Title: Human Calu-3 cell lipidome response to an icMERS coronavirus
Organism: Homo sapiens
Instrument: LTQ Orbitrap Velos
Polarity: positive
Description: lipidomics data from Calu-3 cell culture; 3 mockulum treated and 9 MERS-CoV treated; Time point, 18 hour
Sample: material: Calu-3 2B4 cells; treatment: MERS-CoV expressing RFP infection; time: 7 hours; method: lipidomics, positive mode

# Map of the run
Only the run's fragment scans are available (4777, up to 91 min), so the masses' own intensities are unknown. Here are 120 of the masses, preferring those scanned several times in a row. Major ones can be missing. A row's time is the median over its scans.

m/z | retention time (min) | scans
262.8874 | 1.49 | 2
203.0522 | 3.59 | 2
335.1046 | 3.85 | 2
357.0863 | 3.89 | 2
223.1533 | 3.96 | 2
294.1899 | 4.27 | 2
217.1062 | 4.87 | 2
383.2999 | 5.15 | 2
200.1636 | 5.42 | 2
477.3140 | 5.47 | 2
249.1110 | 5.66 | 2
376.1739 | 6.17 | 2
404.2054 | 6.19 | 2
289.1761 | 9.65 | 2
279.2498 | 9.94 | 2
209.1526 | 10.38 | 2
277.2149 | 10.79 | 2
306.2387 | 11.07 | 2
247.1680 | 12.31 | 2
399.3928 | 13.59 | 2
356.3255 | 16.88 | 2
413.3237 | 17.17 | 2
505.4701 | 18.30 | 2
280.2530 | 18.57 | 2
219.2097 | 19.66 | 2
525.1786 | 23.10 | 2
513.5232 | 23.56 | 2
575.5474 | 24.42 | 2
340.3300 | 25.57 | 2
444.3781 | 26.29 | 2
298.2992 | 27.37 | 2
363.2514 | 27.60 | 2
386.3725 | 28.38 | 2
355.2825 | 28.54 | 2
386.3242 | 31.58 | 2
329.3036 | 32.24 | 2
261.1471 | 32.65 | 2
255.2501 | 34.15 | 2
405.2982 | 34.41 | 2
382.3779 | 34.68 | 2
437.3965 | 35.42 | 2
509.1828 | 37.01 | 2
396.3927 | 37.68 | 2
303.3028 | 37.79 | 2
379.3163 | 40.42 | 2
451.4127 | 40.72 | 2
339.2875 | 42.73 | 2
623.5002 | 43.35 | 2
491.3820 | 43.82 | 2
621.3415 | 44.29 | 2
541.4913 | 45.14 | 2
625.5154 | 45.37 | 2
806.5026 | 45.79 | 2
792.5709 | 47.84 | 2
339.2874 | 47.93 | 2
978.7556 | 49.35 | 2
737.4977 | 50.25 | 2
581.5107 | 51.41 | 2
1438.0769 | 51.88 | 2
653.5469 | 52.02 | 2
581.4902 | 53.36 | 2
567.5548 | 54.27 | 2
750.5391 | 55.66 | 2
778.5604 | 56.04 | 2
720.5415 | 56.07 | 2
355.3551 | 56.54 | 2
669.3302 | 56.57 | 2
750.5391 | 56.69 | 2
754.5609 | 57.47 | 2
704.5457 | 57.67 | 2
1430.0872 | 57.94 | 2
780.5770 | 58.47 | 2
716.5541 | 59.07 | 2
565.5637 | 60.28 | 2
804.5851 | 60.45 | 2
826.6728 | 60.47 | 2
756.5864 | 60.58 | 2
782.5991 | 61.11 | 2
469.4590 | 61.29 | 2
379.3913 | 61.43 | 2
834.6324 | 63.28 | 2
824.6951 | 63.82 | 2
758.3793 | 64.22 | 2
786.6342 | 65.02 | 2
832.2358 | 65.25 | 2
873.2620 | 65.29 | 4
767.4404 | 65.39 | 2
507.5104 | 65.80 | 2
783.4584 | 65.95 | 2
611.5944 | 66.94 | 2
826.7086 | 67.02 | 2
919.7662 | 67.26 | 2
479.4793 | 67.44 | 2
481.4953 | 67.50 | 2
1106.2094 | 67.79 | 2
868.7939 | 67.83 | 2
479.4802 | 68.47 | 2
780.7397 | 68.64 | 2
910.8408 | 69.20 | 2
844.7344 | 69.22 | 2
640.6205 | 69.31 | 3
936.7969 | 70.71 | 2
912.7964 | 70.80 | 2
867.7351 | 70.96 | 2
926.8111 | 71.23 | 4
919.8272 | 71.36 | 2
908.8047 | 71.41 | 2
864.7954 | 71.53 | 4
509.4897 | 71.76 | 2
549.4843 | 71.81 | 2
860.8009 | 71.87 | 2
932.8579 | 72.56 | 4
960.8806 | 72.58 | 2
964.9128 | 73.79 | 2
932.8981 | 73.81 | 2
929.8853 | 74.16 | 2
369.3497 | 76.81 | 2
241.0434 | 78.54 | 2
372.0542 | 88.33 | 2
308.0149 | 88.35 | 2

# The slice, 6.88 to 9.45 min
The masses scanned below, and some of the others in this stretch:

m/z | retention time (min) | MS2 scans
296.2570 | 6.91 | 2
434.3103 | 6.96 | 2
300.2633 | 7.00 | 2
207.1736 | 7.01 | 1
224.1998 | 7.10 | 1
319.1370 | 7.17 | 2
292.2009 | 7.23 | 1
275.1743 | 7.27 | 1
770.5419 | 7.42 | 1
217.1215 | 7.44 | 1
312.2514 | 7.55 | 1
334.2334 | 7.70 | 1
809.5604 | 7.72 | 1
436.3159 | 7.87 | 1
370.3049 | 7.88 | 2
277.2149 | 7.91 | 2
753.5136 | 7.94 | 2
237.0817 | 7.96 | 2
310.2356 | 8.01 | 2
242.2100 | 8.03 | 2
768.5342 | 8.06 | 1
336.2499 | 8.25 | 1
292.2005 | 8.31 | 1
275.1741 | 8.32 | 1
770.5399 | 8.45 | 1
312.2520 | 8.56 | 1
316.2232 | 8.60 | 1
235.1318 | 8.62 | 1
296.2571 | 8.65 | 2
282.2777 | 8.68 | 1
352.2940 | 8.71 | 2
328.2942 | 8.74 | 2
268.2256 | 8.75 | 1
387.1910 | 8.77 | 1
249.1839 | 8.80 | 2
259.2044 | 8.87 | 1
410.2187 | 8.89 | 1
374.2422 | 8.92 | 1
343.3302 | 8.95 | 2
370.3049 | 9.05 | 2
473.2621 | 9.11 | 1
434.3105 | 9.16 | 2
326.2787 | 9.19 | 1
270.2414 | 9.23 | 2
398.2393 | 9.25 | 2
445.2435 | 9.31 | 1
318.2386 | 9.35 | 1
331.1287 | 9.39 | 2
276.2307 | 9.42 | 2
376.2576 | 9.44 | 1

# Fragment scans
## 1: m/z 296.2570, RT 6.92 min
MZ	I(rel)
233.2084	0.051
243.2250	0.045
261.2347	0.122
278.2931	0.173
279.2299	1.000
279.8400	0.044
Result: Tentative composition C18H34NO2+.

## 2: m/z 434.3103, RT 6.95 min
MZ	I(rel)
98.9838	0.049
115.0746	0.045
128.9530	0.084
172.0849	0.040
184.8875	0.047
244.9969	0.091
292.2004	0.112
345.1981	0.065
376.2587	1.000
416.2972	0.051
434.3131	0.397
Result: Ion C23H40N5O3+, likely [M+H]+ of C23H39N5O3; structure open. This scan alone may not settle the call.
Peak formulas, by exact mass:
m/z 115.0746 C6H11O2+
m/z 292.2004 C16H26N3O2+
m/z 376.2587 C21H34N3O3+ (loss of C2H6N2)
m/z 434.3131 precursor

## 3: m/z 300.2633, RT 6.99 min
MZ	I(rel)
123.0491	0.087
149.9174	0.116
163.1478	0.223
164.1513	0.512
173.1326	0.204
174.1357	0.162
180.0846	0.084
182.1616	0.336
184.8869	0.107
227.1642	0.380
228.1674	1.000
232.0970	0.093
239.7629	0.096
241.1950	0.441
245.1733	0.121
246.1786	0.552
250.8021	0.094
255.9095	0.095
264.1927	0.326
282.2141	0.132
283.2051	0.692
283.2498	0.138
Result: No confident match or formula.

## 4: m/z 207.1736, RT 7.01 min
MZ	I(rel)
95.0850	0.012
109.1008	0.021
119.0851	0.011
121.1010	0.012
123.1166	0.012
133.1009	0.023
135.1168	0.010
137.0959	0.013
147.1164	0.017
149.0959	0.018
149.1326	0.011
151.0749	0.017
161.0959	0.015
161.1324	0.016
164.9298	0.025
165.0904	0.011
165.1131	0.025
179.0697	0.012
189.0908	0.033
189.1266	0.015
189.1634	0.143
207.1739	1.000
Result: Ion C14H23O+, likely [M+H]+ of C14H22O; structure open.
Peak formulas, by exact mass:
m/z 95.0850 C7H11+
m/z 109.1008 C8H13+ (loss of C6H10O)
m/z 119.0851 C9H11+ (loss of C5H12O)
m/z 121.1010 C9H13+ (loss of C5H10O)
m/z 123.1166 C9H15+ (loss of C5H8O)
m/z 133.1009 C10H13+ (loss of C4H10O)
m/z 135.1168 C10H15+ (loss of C4H8O)
m/z 137.0959 C9H13O+ (loss of C5H10)
m/z 147.1164 C11H15+ (loss of C3H8O)
m/z 149.0959 C10H13O+ (loss of C4H10)
m/z 149.1326 C11H17+ (loss of C3H6O)
m/z 161.1324 C12H17+ (loss of C2H6O)
m/z 189.1634 C14H21+ (loss of H2O)
m/z 207.1739 precursor

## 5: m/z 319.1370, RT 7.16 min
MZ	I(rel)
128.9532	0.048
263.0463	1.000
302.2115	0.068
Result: Composition C14H23O8+; not identified further. Another ion of the same compound would help confirm this.

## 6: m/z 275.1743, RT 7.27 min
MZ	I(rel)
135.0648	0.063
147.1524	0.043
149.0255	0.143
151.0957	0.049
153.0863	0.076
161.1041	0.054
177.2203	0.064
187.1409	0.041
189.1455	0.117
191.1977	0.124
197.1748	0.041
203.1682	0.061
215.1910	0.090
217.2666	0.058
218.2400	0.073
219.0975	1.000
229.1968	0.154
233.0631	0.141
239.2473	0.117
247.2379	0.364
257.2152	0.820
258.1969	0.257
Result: Tentative composition C16H23N2O2+. This scan alone may not settle the call. Much of the strong signal is not assigned to this ion.

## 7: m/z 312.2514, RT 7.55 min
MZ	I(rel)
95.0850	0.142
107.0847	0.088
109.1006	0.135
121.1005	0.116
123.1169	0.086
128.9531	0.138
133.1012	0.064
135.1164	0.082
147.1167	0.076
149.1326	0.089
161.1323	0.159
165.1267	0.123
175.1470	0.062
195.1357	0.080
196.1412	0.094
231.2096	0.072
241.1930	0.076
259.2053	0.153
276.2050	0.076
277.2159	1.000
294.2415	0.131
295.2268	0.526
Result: Composition C18H34NO3+; not identified further.
Peak formulas, by exact mass:
m/z 95.0850 C7H11+
m/z 107.0847 C8H11+
m/z 109.1006 C8H13+
m/z 121.1005 C9H13+
m/z 123.1169 C9H15+
m/z 133.1012 C10H13+
m/z 135.1164 C10H15+
m/z 147.1167 C11H15+
m/z 149.1326 C11H17+
m/z 161.1323 C12H17+
m/z 165.1267 C11H17O+
m/z 231.2096 C17H27+
m/z 259.2053 C18H27O+ (loss of 2 H2O + NH3)
m/z 277.2159 C18H29O2+ (loss of H2O + NH3)
m/z 294.2415 C18H32NO2+ (loss of H2O)
m/z 295.2268 C18H31O3+ (loss of NH3)

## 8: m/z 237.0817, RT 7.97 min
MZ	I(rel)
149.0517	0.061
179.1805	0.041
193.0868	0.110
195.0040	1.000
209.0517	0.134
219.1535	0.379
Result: Reads as inorganic or metal-containing ion. This scan alone may not settle the call.

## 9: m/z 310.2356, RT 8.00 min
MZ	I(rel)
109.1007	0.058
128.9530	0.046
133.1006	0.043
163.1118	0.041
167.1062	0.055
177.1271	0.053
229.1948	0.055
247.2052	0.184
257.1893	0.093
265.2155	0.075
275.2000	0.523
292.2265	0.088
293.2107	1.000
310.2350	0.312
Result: Composition C18H32NO3+; not identified further.
Possible structures for C18H28O3 [M+NH4]+ (probability):
FA 18:4+1O, CCC=CCC1C(=O)C=CC1CCCCCCCC(=O)O (0.11)
none of these (0.89)
Peak formulas, by exact mass:
m/z 109.1007 C8H13+
m/z 133.1006 C10H13+
m/z 163.1118 C11H15O+
m/z 167.1062 C10H15O2+
m/z 177.1271 C12H17O+
m/z 229.1948 C17H25+
m/z 247.2052 C17H27O+ (loss of CH5NO2)
m/z 257.1893 C18H25O+ (loss of 2 H2O + NH3)
m/z 265.2155 C17H29O2+ (loss of CH3NO)
m/z 275.2000 C18H27O2+ (loss of H2O + NH3)
m/z 292.2265 C18H30NO2+ (loss of H2O)
m/z 293.2107 C18H29O3+ (loss of NH3)
m/z 310.2350 precursor

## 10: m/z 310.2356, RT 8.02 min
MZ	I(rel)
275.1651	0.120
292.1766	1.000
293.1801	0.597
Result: Composition C18H32NO3+; not identified further. This scan alone may not settle the call. Much of the strong signal is not assigned to this ion.

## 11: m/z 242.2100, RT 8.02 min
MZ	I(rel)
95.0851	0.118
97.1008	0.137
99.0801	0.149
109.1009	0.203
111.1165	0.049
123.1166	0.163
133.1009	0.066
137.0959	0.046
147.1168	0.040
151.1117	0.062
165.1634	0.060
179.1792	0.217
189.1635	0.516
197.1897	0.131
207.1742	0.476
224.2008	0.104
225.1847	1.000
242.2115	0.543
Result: Composition C14H28NO2+; not identified further.
Peak formulas, by exact mass:
m/z 95.0851 C7H11+
m/z 97.1008 C7H13+
m/z 99.0801 C6H11O+
m/z 109.1009 C8H13+
m/z 111.1165 C8H15+
m/z 123.1166 C9H15+
m/z 133.1009 C10H13+
m/z 147.1168 C11H15+
m/z 165.1634 C12H21+ (loss of C2H7NO2)
m/z 179.1792 C13H23+ (loss of CH5NO2)
m/z 189.1635 C14H21+ (loss of 2 H2O + NH3)
m/z 197.1897 C13H25O+ (loss of CH3NO)
m/z 207.1742 C14H23O+ (loss of H2O + NH3)
m/z 224.2008 C14H26NO+ (loss of H2O)
m/z 225.1847 C14H25O2+ (loss of NH3)
m/z 242.2115 precursor

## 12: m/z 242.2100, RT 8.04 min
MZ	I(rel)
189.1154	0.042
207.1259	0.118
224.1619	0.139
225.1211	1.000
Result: Tentative composition C14H28NO2+. Much of the strong signal is not assigned to this ion.

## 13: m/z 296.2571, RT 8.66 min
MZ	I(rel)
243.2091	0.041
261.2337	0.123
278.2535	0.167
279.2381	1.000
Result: Composition C18H34NO2+; not identified further. This scan alone may not settle the call. Much of the strong signal is not assigned to this ion.

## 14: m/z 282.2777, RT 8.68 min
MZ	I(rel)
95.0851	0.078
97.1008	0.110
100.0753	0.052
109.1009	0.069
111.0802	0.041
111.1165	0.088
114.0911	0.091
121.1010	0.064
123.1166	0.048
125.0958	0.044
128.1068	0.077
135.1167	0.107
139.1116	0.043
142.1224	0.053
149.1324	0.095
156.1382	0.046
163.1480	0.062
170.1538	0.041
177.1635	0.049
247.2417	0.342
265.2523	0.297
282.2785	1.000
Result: FA 18:1 amide, C18H35NO, [M+H]+ (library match). The chain is known only by its carbons and double bonds. Class: fatty acid amide.
Peak formulas, by exact mass:
m/z 95.0851 C7H11+
m/z 97.1008 C7H13+
m/z 100.0753 C5H10NO+
m/z 109.1009 C8H13+
m/z 111.0802 C7H11O+
m/z 111.1165 C8H15+
m/z 114.0911 C6H12NO+
m/z 121.1010 C9H13+
m/z 123.1166 C9H15+
m/z 125.0958 C8H13O+
m/z 128.1068 C7H14NO+
m/z 135.1167 C10H15+
m/z 139.1116 C9H15O+
m/z 142.1224 C8H16NO+
m/z 149.1324 C11H17+
m/z 156.1382 C9H18NO+
m/z 170.1538 C10H20NO+
m/z 247.2417 C18H31+ (loss of H2O + NH3)
m/z 265.2523 C18H33O+ (loss of NH3)
m/z 282.2785 precursor

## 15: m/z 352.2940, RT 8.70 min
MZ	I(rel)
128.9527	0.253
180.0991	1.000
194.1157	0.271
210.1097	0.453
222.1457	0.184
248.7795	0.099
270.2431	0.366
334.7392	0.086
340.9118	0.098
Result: Tentative composition C20H38N3O2+. This scan alone may not settle the call.

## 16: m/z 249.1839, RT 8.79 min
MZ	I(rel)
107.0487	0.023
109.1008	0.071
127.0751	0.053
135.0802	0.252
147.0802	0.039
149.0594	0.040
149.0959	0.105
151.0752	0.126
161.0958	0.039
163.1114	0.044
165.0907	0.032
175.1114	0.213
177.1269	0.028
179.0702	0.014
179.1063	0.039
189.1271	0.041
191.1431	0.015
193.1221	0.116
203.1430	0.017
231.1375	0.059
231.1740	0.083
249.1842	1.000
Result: Composition C16H25O2+; not identified further.
Peak formulas, by exact mass:
m/z 107.0487 C7H7O+
m/z 109.1008 C8H13+
m/z 127.0751 C7H11O2+
m/z 135.0802 C9H11O+
m/z 147.0802 C10H11O+
m/z 149.0594 C9H9O2+
m/z 149.0959 C10H13O+
m/z 151.0752 C9H11O2+ (loss of C7H14)
m/z 161.0958 C11H13O+ (loss of C5H12O)
m/z 163.1114 C11H15O+ (loss of C5H10O)
m/z 165.0907 C10H13O2+ (loss of C6H12)
m/z 175.1114 C12H15O+ (loss of C4H10O)
m/z 177.1269 C12H17O+ (loss of C4H8O)
m/z 179.1063 C11H15O2+ (loss of C5H10)
m/z 189.1271 C13H17O+ (loss of C3H8O)
m/z 191.1431 C13H19O+ (loss of C3H6O)
m/z 193.1221 C12H17O2+ (loss of C4H8)
m/z 203.1430 C14H19O+ (loss of C2H6O)
m/z 231.1740 C16H23O+ (loss of H2O)
m/z 249.1842 precursor

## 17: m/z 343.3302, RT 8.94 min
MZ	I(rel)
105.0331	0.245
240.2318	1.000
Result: Ion C20H43N2O2+, likely [M+H]+ of C20H42N2O2; structure open.
Peak formulas, by exact mass:
m/z 240.2318 C15H30NO+

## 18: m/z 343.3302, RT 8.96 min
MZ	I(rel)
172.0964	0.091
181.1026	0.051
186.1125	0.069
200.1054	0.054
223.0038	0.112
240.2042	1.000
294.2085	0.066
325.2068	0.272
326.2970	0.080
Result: Tentative composition C20H43N2O2+. This scan alone may not settle the call. Much of the strong signal is not assigned to this ion.

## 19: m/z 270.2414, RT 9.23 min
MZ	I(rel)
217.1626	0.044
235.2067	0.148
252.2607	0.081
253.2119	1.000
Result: Composition C16H32NO2+; not identified further. This scan alone may not settle the call.

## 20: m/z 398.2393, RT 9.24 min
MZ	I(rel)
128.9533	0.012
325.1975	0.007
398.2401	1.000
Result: Tentative composition C21H33N3NaO3+. Another ion of the same compound would help confirm this.

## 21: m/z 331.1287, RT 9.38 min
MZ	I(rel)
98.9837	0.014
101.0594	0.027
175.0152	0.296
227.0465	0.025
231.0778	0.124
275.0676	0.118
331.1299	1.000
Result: Tentative composition C15H24O6P+.
Possible structures for C15H23O6P [M+H]+ (probability):
CCCCOP(=O)(OCC1(CO)COC1)Oc1ccccc1 (in silico) (0.15)
none of these (0.85)
Peak formulas, by exact mass:
m/z 98.9837 H4O4P+
m/z 101.0594 C5H9O2+
m/z 175.0152 C6H8O4P+
m/z 227.0465 C10H12O4P+
m/z 231.0778 C10H16O4P+
m/z 275.0676 C11H16O6P+ (loss of C4H8)
m/z 331.1299 precursor

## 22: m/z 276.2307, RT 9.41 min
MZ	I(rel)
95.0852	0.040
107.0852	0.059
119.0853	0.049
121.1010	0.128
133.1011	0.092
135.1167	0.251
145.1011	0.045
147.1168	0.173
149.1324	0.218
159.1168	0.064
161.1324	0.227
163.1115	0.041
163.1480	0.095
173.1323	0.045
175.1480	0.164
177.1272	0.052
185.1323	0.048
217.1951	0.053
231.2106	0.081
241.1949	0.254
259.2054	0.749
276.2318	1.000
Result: Composition C18H30NO+; not identified further.
Peak formulas, by exact mass:
m/z 95.0852 C7H11+
m/z 107.0852 C8H11+
m/z 119.0853 C9H11+
m/z 121.1010 C9H13+
m/z 133.1011 C10H13+
m/z 135.1167 C10H15+
m/z 145.1011 C11H13+
m/z 147.1168 C11H15+
m/z 149.1324 C11H17+
m/z 159.1168 C12H15+
m/z 161.1324 C12H17+
m/z 163.1115 C11H15O+
m/z 163.1480 C12H19+
m/z 173.1323 C13H17+
m/z 175.1480 C13H19+
m/z 177.1272 C12H17O+ (loss of C6H13N)
m/z 217.1951 C16H25+ (loss of C2H5NO)
m/z 231.2106 C17H27+ (loss of CH3NO)
m/z 241.1949 C18H25+ (loss of H2O + NH3)
m/z 259.2054 C18H27O+ (loss of NH3)
m/z 276.2318 precursor

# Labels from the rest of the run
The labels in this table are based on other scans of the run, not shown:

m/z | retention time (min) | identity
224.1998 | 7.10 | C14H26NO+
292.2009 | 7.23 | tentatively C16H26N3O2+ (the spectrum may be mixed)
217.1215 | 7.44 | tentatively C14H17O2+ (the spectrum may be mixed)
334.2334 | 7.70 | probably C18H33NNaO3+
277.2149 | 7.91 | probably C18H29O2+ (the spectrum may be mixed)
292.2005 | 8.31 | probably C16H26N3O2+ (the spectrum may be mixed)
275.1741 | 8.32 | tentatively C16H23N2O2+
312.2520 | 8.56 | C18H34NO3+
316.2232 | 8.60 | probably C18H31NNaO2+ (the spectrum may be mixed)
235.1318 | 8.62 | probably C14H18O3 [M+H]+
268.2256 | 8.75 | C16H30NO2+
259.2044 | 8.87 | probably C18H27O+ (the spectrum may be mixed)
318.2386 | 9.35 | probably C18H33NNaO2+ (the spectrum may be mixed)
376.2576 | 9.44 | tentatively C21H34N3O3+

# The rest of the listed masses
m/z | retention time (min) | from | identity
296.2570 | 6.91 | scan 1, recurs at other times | tentatively C18H34NO2+ (perhaps background, or a peak's tail)
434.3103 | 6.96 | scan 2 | probably C23H39N5O3 [M+H]+
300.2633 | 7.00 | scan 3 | no label
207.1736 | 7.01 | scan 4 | probably C14H22O [M+H]+
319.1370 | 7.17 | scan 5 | probably C14H23O8+
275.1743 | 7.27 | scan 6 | tentatively C16H23N2O2+ (the spectrum may be mixed)
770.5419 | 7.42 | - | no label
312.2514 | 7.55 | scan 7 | C18H34NO3+
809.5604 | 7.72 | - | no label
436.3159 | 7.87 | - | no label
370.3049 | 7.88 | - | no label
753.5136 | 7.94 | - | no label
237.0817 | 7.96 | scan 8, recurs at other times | probably an inorganic or metal-containing ion (perhaps background, or a peak's tail)
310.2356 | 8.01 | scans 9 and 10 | C18H32NO3+
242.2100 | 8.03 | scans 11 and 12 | C14H28NO2+
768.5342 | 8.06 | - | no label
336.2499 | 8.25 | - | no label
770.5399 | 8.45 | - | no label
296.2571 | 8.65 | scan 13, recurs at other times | probably C18H34NO2+ (the spectrum may be mixed) (perhaps background, or a peak's tail)
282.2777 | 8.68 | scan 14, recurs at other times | putatively FA 18:1 amide, C18H35NO [M+H]+, usually a lab contaminant (perhaps background, or a peak's tail)
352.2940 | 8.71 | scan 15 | tentatively C20H38N3O2+
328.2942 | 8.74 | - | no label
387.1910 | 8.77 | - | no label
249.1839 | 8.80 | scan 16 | C16H25O2+
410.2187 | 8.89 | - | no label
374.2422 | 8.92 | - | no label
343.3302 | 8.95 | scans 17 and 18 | probably C20H42N2O2 [M+H]+
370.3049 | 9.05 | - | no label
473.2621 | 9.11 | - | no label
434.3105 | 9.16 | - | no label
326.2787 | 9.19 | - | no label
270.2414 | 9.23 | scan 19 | probably C16H32NO2+
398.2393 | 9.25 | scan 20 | tentatively C21H33N3NaO3+
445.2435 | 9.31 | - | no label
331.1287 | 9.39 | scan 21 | tentatively C15H24O6P+
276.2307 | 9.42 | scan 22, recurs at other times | C18H30NO+ (perhaps background, or a peak's tail)